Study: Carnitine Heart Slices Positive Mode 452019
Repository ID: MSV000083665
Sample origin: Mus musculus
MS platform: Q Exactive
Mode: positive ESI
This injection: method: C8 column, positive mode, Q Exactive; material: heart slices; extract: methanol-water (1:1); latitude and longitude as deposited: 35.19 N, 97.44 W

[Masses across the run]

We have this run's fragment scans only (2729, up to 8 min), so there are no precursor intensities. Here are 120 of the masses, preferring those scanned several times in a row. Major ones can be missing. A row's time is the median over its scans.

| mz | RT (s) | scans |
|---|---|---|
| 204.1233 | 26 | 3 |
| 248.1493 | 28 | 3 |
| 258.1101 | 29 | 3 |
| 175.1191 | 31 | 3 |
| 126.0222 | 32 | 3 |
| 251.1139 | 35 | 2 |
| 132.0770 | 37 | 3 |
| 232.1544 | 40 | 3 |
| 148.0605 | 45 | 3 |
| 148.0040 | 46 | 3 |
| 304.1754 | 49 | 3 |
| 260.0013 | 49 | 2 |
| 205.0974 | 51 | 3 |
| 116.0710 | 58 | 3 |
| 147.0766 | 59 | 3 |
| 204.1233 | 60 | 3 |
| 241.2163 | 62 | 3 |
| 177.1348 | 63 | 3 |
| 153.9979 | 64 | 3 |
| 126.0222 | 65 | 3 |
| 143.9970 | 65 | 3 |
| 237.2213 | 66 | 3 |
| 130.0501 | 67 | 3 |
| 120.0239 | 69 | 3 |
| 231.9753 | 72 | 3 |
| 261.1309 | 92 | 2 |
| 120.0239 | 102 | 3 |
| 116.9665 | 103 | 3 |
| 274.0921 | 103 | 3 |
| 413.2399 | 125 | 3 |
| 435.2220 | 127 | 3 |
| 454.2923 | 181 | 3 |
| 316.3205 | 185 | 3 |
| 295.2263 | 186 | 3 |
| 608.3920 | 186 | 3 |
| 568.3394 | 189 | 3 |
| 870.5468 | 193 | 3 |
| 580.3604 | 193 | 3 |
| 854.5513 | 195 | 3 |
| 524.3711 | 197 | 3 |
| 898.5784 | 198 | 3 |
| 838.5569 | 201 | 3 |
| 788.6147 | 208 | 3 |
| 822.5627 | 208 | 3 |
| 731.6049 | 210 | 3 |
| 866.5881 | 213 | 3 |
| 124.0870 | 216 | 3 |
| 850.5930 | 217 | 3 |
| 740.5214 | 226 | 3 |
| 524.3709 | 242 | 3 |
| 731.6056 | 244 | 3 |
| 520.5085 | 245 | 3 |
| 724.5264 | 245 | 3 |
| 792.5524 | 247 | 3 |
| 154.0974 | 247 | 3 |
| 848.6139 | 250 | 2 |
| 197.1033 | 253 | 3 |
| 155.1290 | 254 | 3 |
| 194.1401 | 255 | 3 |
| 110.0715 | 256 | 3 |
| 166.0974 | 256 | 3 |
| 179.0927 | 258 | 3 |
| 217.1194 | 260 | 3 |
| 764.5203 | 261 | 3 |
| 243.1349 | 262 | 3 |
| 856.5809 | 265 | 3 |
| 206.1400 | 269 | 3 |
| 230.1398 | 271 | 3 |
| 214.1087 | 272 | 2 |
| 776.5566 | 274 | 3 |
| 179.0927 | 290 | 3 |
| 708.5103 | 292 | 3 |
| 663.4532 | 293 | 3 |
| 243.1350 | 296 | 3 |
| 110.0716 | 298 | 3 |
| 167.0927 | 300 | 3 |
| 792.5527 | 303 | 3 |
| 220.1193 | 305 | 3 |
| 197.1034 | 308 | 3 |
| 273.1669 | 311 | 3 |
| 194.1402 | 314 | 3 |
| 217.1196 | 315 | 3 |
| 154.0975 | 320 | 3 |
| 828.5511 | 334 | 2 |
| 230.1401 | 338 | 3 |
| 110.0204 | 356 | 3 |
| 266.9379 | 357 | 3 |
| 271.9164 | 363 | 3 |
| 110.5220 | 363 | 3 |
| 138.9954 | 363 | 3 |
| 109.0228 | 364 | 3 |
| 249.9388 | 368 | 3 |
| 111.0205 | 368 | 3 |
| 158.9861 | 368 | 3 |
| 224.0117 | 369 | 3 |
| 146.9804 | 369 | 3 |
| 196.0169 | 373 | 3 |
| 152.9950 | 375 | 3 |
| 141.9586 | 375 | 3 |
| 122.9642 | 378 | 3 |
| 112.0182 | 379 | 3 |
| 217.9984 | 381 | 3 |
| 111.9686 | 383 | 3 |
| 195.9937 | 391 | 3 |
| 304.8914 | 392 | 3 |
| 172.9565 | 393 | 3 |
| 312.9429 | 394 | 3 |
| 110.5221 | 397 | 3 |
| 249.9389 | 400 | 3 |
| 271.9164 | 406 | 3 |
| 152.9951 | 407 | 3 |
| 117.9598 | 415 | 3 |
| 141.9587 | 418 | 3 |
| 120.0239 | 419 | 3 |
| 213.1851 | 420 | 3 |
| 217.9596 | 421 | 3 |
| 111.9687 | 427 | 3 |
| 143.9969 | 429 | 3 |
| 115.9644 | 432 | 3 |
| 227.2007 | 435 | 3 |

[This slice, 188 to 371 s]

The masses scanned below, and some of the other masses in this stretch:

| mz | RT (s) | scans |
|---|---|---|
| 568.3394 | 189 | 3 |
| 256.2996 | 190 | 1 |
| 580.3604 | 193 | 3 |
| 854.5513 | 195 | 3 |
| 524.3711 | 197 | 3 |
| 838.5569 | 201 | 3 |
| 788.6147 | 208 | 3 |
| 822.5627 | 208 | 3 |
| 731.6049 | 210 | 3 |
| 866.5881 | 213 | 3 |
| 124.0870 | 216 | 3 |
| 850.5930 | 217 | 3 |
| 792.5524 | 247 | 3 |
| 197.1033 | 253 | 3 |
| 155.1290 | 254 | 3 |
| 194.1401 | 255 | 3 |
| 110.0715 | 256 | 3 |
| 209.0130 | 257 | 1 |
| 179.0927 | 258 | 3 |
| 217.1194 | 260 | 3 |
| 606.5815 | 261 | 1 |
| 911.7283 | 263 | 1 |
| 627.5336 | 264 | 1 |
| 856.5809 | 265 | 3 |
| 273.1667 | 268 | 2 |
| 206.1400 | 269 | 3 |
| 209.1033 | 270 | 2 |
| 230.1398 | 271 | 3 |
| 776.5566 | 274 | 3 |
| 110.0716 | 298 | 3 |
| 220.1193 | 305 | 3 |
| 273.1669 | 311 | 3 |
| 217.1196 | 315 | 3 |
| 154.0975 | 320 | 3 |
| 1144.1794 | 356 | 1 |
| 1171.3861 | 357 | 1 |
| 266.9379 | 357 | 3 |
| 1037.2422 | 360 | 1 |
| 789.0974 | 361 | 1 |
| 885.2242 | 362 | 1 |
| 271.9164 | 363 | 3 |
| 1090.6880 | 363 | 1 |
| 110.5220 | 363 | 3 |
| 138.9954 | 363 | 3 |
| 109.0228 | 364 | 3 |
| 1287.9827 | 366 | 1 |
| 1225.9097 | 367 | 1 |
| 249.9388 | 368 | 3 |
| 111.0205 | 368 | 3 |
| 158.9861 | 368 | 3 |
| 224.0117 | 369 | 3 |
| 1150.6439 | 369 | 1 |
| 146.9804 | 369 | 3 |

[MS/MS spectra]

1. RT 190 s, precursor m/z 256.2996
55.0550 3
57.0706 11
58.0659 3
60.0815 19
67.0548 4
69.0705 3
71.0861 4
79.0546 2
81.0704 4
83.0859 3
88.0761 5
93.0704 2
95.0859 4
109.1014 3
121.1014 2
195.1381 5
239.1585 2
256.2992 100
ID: Tentative formulas, best first: C17H38N+, score 0.84. Under C17H38N+: fragments: 83.0859 C6H11+, 71.0861 C5H11+, 69.0705 C5H9+, 60.0815 C3H10N+, 58.0659 C3H8N+, 57.0706 C4H9+, 55.0550 C4H7+. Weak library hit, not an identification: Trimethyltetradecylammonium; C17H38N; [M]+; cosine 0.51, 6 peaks.

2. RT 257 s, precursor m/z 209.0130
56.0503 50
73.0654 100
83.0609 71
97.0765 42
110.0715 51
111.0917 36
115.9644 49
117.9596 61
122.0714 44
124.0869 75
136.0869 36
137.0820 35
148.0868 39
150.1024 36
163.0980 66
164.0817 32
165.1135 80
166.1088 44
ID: Fragments with one fitting formula: 73.0654 C4H9O+.

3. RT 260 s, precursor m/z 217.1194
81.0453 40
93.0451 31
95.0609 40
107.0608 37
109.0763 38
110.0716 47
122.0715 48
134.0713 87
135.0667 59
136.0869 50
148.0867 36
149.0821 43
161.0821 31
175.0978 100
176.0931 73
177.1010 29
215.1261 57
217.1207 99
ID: Best ion formula, uncertain: C10H13N6+. (p = 0.74).
Peak formulas, by exact mass: m/z 217.1207 C10H13N6+ (precursor) | m/z 176.0931 C8H10N5+ loss of C2H3N | m/z 175.0978 C9H11N4+ loss of CH2N2 | m/z 161.0821 C8H9N4+ loss of C2H4N2 | m/z 149.0821 C7H9N4+ loss of C3H4N2 | m/z 148.0867 C8H10N3+ loss of C2H3N3 | m/z 136.0869 C7H10N3+ loss of C3H3N3 | m/z 135.0667 C6H7N4+ loss of C4H6N2 | m/z 134.0713 C7H8N3+ loss of C3H5N3 | m/z 122.0715 C6H8N3+ loss of C4H5N3 | m/z 110.0716 C5H8N3+ | m/z 109.0763 C6H9N2+ | m/z 107.0608 C6H7N2+ | m/z 95.0609 C5H7N2+ | m/z 93.0451 C5H5N2+ | m/z 81.0453 C4H5N2+

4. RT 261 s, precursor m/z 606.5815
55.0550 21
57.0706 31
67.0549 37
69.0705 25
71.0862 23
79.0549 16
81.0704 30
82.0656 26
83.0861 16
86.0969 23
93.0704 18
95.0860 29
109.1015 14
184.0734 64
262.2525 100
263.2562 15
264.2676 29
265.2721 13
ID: Fragments with one fitting formula: 109.1015 C8H13+, 95.0860 C7H11+, 93.0704 C7H9+, 86.0969 C5H12N+, 83.0861 C6H11+, 82.0656 C5H8N+, 81.0704 C6H9+, 79.0549 C6H7+, 71.0862 C5H11+, 69.0705 C5H9+, 67.0549 C5H7+, 57.0706 C4H9+, 55.0550 C4H7+.

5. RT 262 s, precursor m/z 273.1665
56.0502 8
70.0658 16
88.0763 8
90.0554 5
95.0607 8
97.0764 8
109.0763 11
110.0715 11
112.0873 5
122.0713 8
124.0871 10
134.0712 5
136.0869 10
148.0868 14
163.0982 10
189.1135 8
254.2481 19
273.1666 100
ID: Best ion formula, uncertain: C10H21N6O3+. The call may need more than this one scan. (p = 0.52).
Structure candidates for C10H20N6O3 [M+H]+, most likely first: NC(N)=NCCCC(N)C(=O)NCC(=O)NCC=O, p=7% | CC(=O)NC(CCCN=C(N)N)C(=O)NCC(N)=O (in silico), p=6% | none of these, p=87%
Peak formulas, by exact mass: m/z 273.1666 C10H21N6O3+ (precursor) | m/z 163.0982 C8H11N4+ | m/z 148.0868 C8H10N3+ | m/z 136.0869 C7H10N3+ | m/z 134.0712 C7H8N3+ | m/z 124.0871 C6H10N3+ | m/z 122.0713 C6H8N3+ | m/z 112.0873 C5H10N3+ | m/z 110.0715 C5H8N3+ | m/z 109.0763 C6H9N2+ | m/z 97.0764 C5H9N2+ | m/z 95.0607 C5H7N2+ | m/z 90.0554 C3H8NO2+ | m/z 88.0763 C4H10NO+ | m/z 70.0658 C4H8N+ | m/z 56.0502 C3H6N+

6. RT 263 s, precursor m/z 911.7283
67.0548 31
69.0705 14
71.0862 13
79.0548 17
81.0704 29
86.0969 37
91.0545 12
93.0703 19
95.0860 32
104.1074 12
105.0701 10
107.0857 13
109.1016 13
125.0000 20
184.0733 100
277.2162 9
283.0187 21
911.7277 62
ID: Fragments with one fitting formula: 109.1016 C8H13+, 107.0857 C8H11+, 105.0701 C8H9+, 104.1074 C5H14NO+, 95.0860 C7H11+, 93.0703 C7H9+, 91.0545 C7H7+, 86.0969 C5H12N+, 81.0704 C6H9+, 79.0548 C6H7+, 71.0862 C5H11+, 69.0705 C5H9+, 67.0548 C5H7+.

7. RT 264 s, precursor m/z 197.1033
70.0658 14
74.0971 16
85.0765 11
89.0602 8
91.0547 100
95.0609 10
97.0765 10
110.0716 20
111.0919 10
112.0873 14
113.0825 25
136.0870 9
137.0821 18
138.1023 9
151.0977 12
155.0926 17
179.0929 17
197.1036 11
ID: C8H13N4O2+; most likely C8H12N4O2 as [M+H]+. No structure assigned. This scan alone may not settle the call. (p = 0.83).
Peak formulas, by exact mass: m/z 197.1036 C8H13N4O2+ (precursor) | m/z 179.0929 C8H11N4O+ loss of H2O | m/z 155.0926 C6H11N4O+ loss of C2H2O | m/z 151.0977 C7H11N4+ loss of CH2O2 | m/z 138.1023 C7H12N3+ loss of CHNO2 | m/z 137.0821 C6H9N4+ loss of C2H4O2 | m/z 136.0870 C7H10N3+ loss of CH3NO2 | m/z 113.0825 C4H9N4+ loss of C4H4O2 | m/z 112.0873 C5H10N3+ loss of C3H3NO2 | m/z 111.0919 C6H11N2+ loss of C2H2N2O2 | m/z 110.0716 C5H8N3+ loss of C3H5NO2 | m/z 97.0765 C5H9N2+ | m/z 95.0609 C5H7N2+ | m/z 85.0765 C4H9N2+ | m/z 70.0658 C4H8N+

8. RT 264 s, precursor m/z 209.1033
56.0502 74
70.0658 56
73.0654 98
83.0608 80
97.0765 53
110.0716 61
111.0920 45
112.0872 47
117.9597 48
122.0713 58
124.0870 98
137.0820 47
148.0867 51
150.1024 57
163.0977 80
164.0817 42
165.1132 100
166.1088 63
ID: Best ion formula, uncertain: C9H13N4O2+. This scan alone may not settle the call. (p = 0.86).
Peak formulas, by exact mass: m/z 165.1132 C8H13N4+ loss of CO2 | m/z 164.0817 C8H10N3O+ loss of CH3NO | m/z 163.0977 C8H11N4+ loss of CH2O2 | m/z 150.1024 C8H12N3+ loss of CHNO2 | m/z 148.0867 C8H10N3+ loss of CH3NO2 | m/z 137.0820 C6H9N4+ loss of C3H4O2 | m/z 124.0870 C6H10N3+ loss of C3H3NO2 | m/z 122.0713 C6H8N3+ loss of C3H5NO2 | m/z 112.0872 C5H10N3+ loss of C4H3NO2 | m/z 111.0920 C6H11N2+ loss of C3H2N2O2 | m/z 110.0716 C5H8N3+ loss of C4H5NO2 | m/z 97.0765 C5H9N2+ | m/z 83.0608 C4H7N2+ | m/z 73.0654 C4H9O+ | m/z 70.0658 C4H8N+ | m/z 56.0502 C3H6N+

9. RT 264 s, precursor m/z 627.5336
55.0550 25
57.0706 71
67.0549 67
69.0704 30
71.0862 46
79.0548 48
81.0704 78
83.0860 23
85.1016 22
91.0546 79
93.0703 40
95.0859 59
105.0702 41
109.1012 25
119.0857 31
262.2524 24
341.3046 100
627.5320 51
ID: Tentative formulas, best first: C41H71O4+, score 0.88. Top candidate: [M+H]+ of C41H70O4. Under C41H71O4+: peaks explained: 341.3046 C21H41O3+, 119.0857 C9H11+, 109.1012 C8H13+, 105.0702 C8H9+, 95.0859 C7H11+, 93.0703 C7H9+, 91.0546 C7H7+, 85.1016 C6H13+, 83.0860 C6H11+, 81.0704 C6H9+, 79.0548 C6H7+, 71.0862 C5H11+, 69.0704 C5H9+, 67.0549 C5H7+, 57.0706 C4H9+, 55.0550 C4H7+.

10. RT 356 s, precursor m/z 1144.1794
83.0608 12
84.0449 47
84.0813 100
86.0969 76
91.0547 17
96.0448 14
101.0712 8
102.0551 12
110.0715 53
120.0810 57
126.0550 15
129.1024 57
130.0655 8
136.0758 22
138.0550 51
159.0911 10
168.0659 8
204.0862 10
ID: Fragments with one fitting formula: 130.0655 C9H8N+, 120.0810 C8H10N+, 110.0715 C5H8N3+, 102.0551 C4H8NO2+, 101.0712 C4H9N2O+, 96.0448 C5H6NO+, 91.0547 C7H7+, 86.0969 C5H12N+, 84.0813 C5H10N+, 84.0449 C4H6NO+, 83.0608 C4H7N2+. Possible markers: 120.0810 (phenylalanine immonium), 110.0715 (histidine immonium), 91.0547 (benzyl or tropylium).

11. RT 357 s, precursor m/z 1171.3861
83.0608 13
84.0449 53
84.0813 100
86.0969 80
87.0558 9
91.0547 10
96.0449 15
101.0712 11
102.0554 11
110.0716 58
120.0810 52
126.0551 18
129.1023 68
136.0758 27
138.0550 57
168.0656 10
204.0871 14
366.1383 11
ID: Fragments with one fitting formula: 120.0810 C8H10N+, 110.0716 C5H8N3+, 102.0554 C4H8NO2+, 101.0712 C4H9N2O+, 96.0449 C5H6NO+, 91.0547 C7H7+, 87.0558 C3H7N2O+, 86.0969 C5H12N+, 84.0813 C5H10N+, 84.0449 C4H6NO+, 83.0608 C4H7N2+. Possible markers: 120.0810 (phenylalanine immonium), 110.0716 (histidine immonium), 84.0813 (lysine or pipecolate immonium).

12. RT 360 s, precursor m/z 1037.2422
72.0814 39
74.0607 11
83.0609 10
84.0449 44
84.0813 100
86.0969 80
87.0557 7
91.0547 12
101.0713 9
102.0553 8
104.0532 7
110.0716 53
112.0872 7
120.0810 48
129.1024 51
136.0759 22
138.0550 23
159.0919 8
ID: Fragments with one fitting formula: 159.0919 C10H11N2+, 120.0810 C8H10N+, 112.0872 C5H10N3+, 110.0716 C5H8N3+, 102.0553 C4H8NO2+, 101.0713 C4H9N2O+, 91.0547 C7H7+, 87.0557 C3H7N2O+, 86.0969 C5H12N+, 84.0813 C5H10N+, 84.0449 C4H6NO+, 83.0609 C4H7N2+, 74.0607 C3H8NO+, 72.0814 C4H10N+. Possible markers: 120.0810 (phenylalanine immonium), 110.0716 (histidine immonium), 86.0969 (leucine or isoleucine immonium).

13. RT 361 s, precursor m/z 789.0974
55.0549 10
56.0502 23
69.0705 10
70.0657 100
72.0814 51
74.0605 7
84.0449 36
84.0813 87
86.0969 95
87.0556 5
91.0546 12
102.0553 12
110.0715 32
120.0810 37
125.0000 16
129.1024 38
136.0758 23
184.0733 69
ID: Fragments with one fitting formula: 120.0810 C8H10N+, 110.0715 C5H8N3+, 102.0553 C4H8NO2+, 91.0546 C7H7+, 86.0969 C5H12N+, 84.0813 C5H10N+, 84.0449 C4H6NO+, 74.0605 C3H8NO+, 72.0814 C4H10N+, 70.0657 C4H8N+, 69.0705 C5H9+, 56.0502 C3H6N+, 55.0549 C4H7+. Possible markers: 120.0810 (phenylalanine immonium), 110.0715 (histidine immonium), 84.0813 (lysine or pipecolate immonium).

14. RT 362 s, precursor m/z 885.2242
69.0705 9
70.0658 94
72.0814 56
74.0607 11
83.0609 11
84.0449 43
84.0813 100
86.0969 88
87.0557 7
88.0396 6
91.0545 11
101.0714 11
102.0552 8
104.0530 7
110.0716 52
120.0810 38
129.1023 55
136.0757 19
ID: Fragments with one fitting formula: 120.0810 C8H10N+, 110.0716 C5H8N3+, 102.0552 C4H8NO2+, 101.0714 C4H9N2O+, 91.0545 C7H7+, 88.0396 C3H6NO2+, 87.0557 C3H7N2O+, 86.0969 C5H12N+, 84.0813 C5H10N+, 84.0449 C4H6NO+, 83.0609 C4H7N2+, 74.0607 C3H8NO+, 72.0814 C4H10N+, 70.0658 C4H8N+, 69.0705 C5H9+. Possible markers: 120.0810 (phenylalanine immonium), 110.0716 (histidine immonium), 84.0813 (lysine or pipecolate immonium).

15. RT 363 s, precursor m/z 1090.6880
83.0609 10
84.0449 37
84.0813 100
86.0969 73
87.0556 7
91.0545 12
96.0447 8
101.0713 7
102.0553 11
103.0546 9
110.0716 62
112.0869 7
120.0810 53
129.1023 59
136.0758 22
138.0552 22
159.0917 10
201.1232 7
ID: Fragments with one fitting formula: 159.0917 C10H11N2+, 120.0810 C8H10N+, 112.0869 C5H10N3+, 110.0716 C5H8N3+, 103.0546 C8H7+, 102.0553 C4H8NO2+, 101.0713 C4H9N2O+, 96.0447 C5H6NO+, 91.0545 C7H7+, 87.0556 C3H7N2O+, 86.0969 C5H12N+, 84.0813 C5H10N+, 84.0449 C4H6NO+, 83.0609 C4H7N2+. Possible markers: 120.0810 (phenylalanine immonium), 110.0716 (histidine immonium), 86.0969 (leucine or isoleucine immonium).

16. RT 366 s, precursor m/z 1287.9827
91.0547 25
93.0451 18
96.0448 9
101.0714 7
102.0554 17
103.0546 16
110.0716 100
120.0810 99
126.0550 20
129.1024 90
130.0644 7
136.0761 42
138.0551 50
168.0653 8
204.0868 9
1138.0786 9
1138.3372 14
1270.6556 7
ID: Fragments with one fitting formula: 136.0761 C8H10NO+, 120.0810 C8H10N+, 110.0716 C5H8N3+, 103.0546 C8H7+, 102.0554 C4H8NO2+, 101.0714 C4H9N2O+, 96.0448 C5H6NO+, 93.0451 C5H5N2+, 91.0547 C7H7+. Possible markers: 136.0761 (tyrosine immonium), 120.0810 (phenylalanine immonium), 110.0716 (histidine immonium).

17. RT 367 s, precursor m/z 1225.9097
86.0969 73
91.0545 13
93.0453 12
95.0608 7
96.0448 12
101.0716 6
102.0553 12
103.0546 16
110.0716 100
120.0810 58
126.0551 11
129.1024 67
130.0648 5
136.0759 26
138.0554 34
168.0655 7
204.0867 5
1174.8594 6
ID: Fragments with one fitting formula: 138.0554 C7H8NO2+, 130.0648 C9H8N+, 120.0810 C8H10N+, 110.0716 C5H8N3+, 103.0546 C8H7+, 102.0553 C4H8NO2+, 101.0716 C4H9N2O+, 96.0448 C5H6NO+, 95.0608 C5H7N2+, 93.0453 C5H5N2+, 91.0545 C7H7+, 86.0969 C5H12N+. Possible markers: 120.0810 (phenylalanine immonium), 110.0716 (histidine immonium), 86.0969 (leucine or isoleucine immonium).

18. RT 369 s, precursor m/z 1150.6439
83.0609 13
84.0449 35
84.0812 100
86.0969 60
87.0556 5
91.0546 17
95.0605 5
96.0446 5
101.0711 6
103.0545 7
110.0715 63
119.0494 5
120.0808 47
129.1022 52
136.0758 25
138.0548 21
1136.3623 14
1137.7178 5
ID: Fragments with one fitting formula: 120.0808 C8H10N+, 110.0715 C5H8N3+, 103.0545 C8H7+, 101.0711 C4H9N2O+, 95.0605 C5H7N2+, 91.0546 C7H7+, 86.0969 C5H12N+, 84.0812 C5H10N+, 84.0449 C4H6NO+, 83.0609 C4H7N2+. Possible markers: 120.0808 (phenylalanine immonium), 110.0715 (histidine immonium), 91.0546 (benzyl or tropylium).

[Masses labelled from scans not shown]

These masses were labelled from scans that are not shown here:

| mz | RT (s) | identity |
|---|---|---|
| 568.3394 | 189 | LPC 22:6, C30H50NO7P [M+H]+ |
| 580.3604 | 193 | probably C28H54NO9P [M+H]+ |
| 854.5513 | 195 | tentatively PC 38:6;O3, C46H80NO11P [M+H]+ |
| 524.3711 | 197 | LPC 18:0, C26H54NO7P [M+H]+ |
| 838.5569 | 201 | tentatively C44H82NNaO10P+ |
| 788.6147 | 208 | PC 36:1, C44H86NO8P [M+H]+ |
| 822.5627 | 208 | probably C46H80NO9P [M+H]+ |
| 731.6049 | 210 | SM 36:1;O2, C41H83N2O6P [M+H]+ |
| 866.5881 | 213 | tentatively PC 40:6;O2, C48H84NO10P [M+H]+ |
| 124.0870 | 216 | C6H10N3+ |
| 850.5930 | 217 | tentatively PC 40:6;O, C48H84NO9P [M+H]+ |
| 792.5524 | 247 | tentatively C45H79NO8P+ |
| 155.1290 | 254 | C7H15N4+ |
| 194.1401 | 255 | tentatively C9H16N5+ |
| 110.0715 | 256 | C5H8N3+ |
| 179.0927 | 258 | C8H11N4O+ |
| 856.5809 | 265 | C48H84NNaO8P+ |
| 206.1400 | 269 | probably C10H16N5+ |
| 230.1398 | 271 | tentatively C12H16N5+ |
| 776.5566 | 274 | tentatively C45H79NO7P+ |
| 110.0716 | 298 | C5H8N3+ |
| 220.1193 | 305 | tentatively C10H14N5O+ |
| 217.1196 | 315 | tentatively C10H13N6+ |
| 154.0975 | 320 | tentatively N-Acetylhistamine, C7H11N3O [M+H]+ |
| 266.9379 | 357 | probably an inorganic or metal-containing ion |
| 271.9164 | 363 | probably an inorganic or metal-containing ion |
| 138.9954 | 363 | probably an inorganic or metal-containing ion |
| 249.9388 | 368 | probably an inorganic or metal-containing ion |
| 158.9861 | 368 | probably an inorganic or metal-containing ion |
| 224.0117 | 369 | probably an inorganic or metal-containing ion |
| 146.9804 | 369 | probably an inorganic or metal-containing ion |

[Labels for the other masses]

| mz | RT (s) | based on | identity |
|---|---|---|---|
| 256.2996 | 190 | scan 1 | no label |
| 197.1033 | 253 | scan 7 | probably C8H12N4O2 [M+H]+ |
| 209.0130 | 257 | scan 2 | no label |
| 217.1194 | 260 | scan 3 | tentatively C10H13N6+ |
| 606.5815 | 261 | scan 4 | no label |
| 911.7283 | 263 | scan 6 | no label |
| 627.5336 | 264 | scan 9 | no label |
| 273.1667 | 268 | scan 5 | tentatively C10H21N6O3+ |
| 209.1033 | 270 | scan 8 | tentatively C9H13N4O2+ |
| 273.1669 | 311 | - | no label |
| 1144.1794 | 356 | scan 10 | no label |
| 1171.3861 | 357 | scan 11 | no label |
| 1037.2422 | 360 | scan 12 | no label |
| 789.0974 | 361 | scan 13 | no label |
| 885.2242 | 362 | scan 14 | no label |
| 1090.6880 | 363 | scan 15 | no label |
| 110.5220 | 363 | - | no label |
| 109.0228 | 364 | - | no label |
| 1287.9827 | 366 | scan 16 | no label |
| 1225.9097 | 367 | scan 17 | no label |
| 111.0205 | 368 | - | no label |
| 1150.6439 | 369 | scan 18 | no label |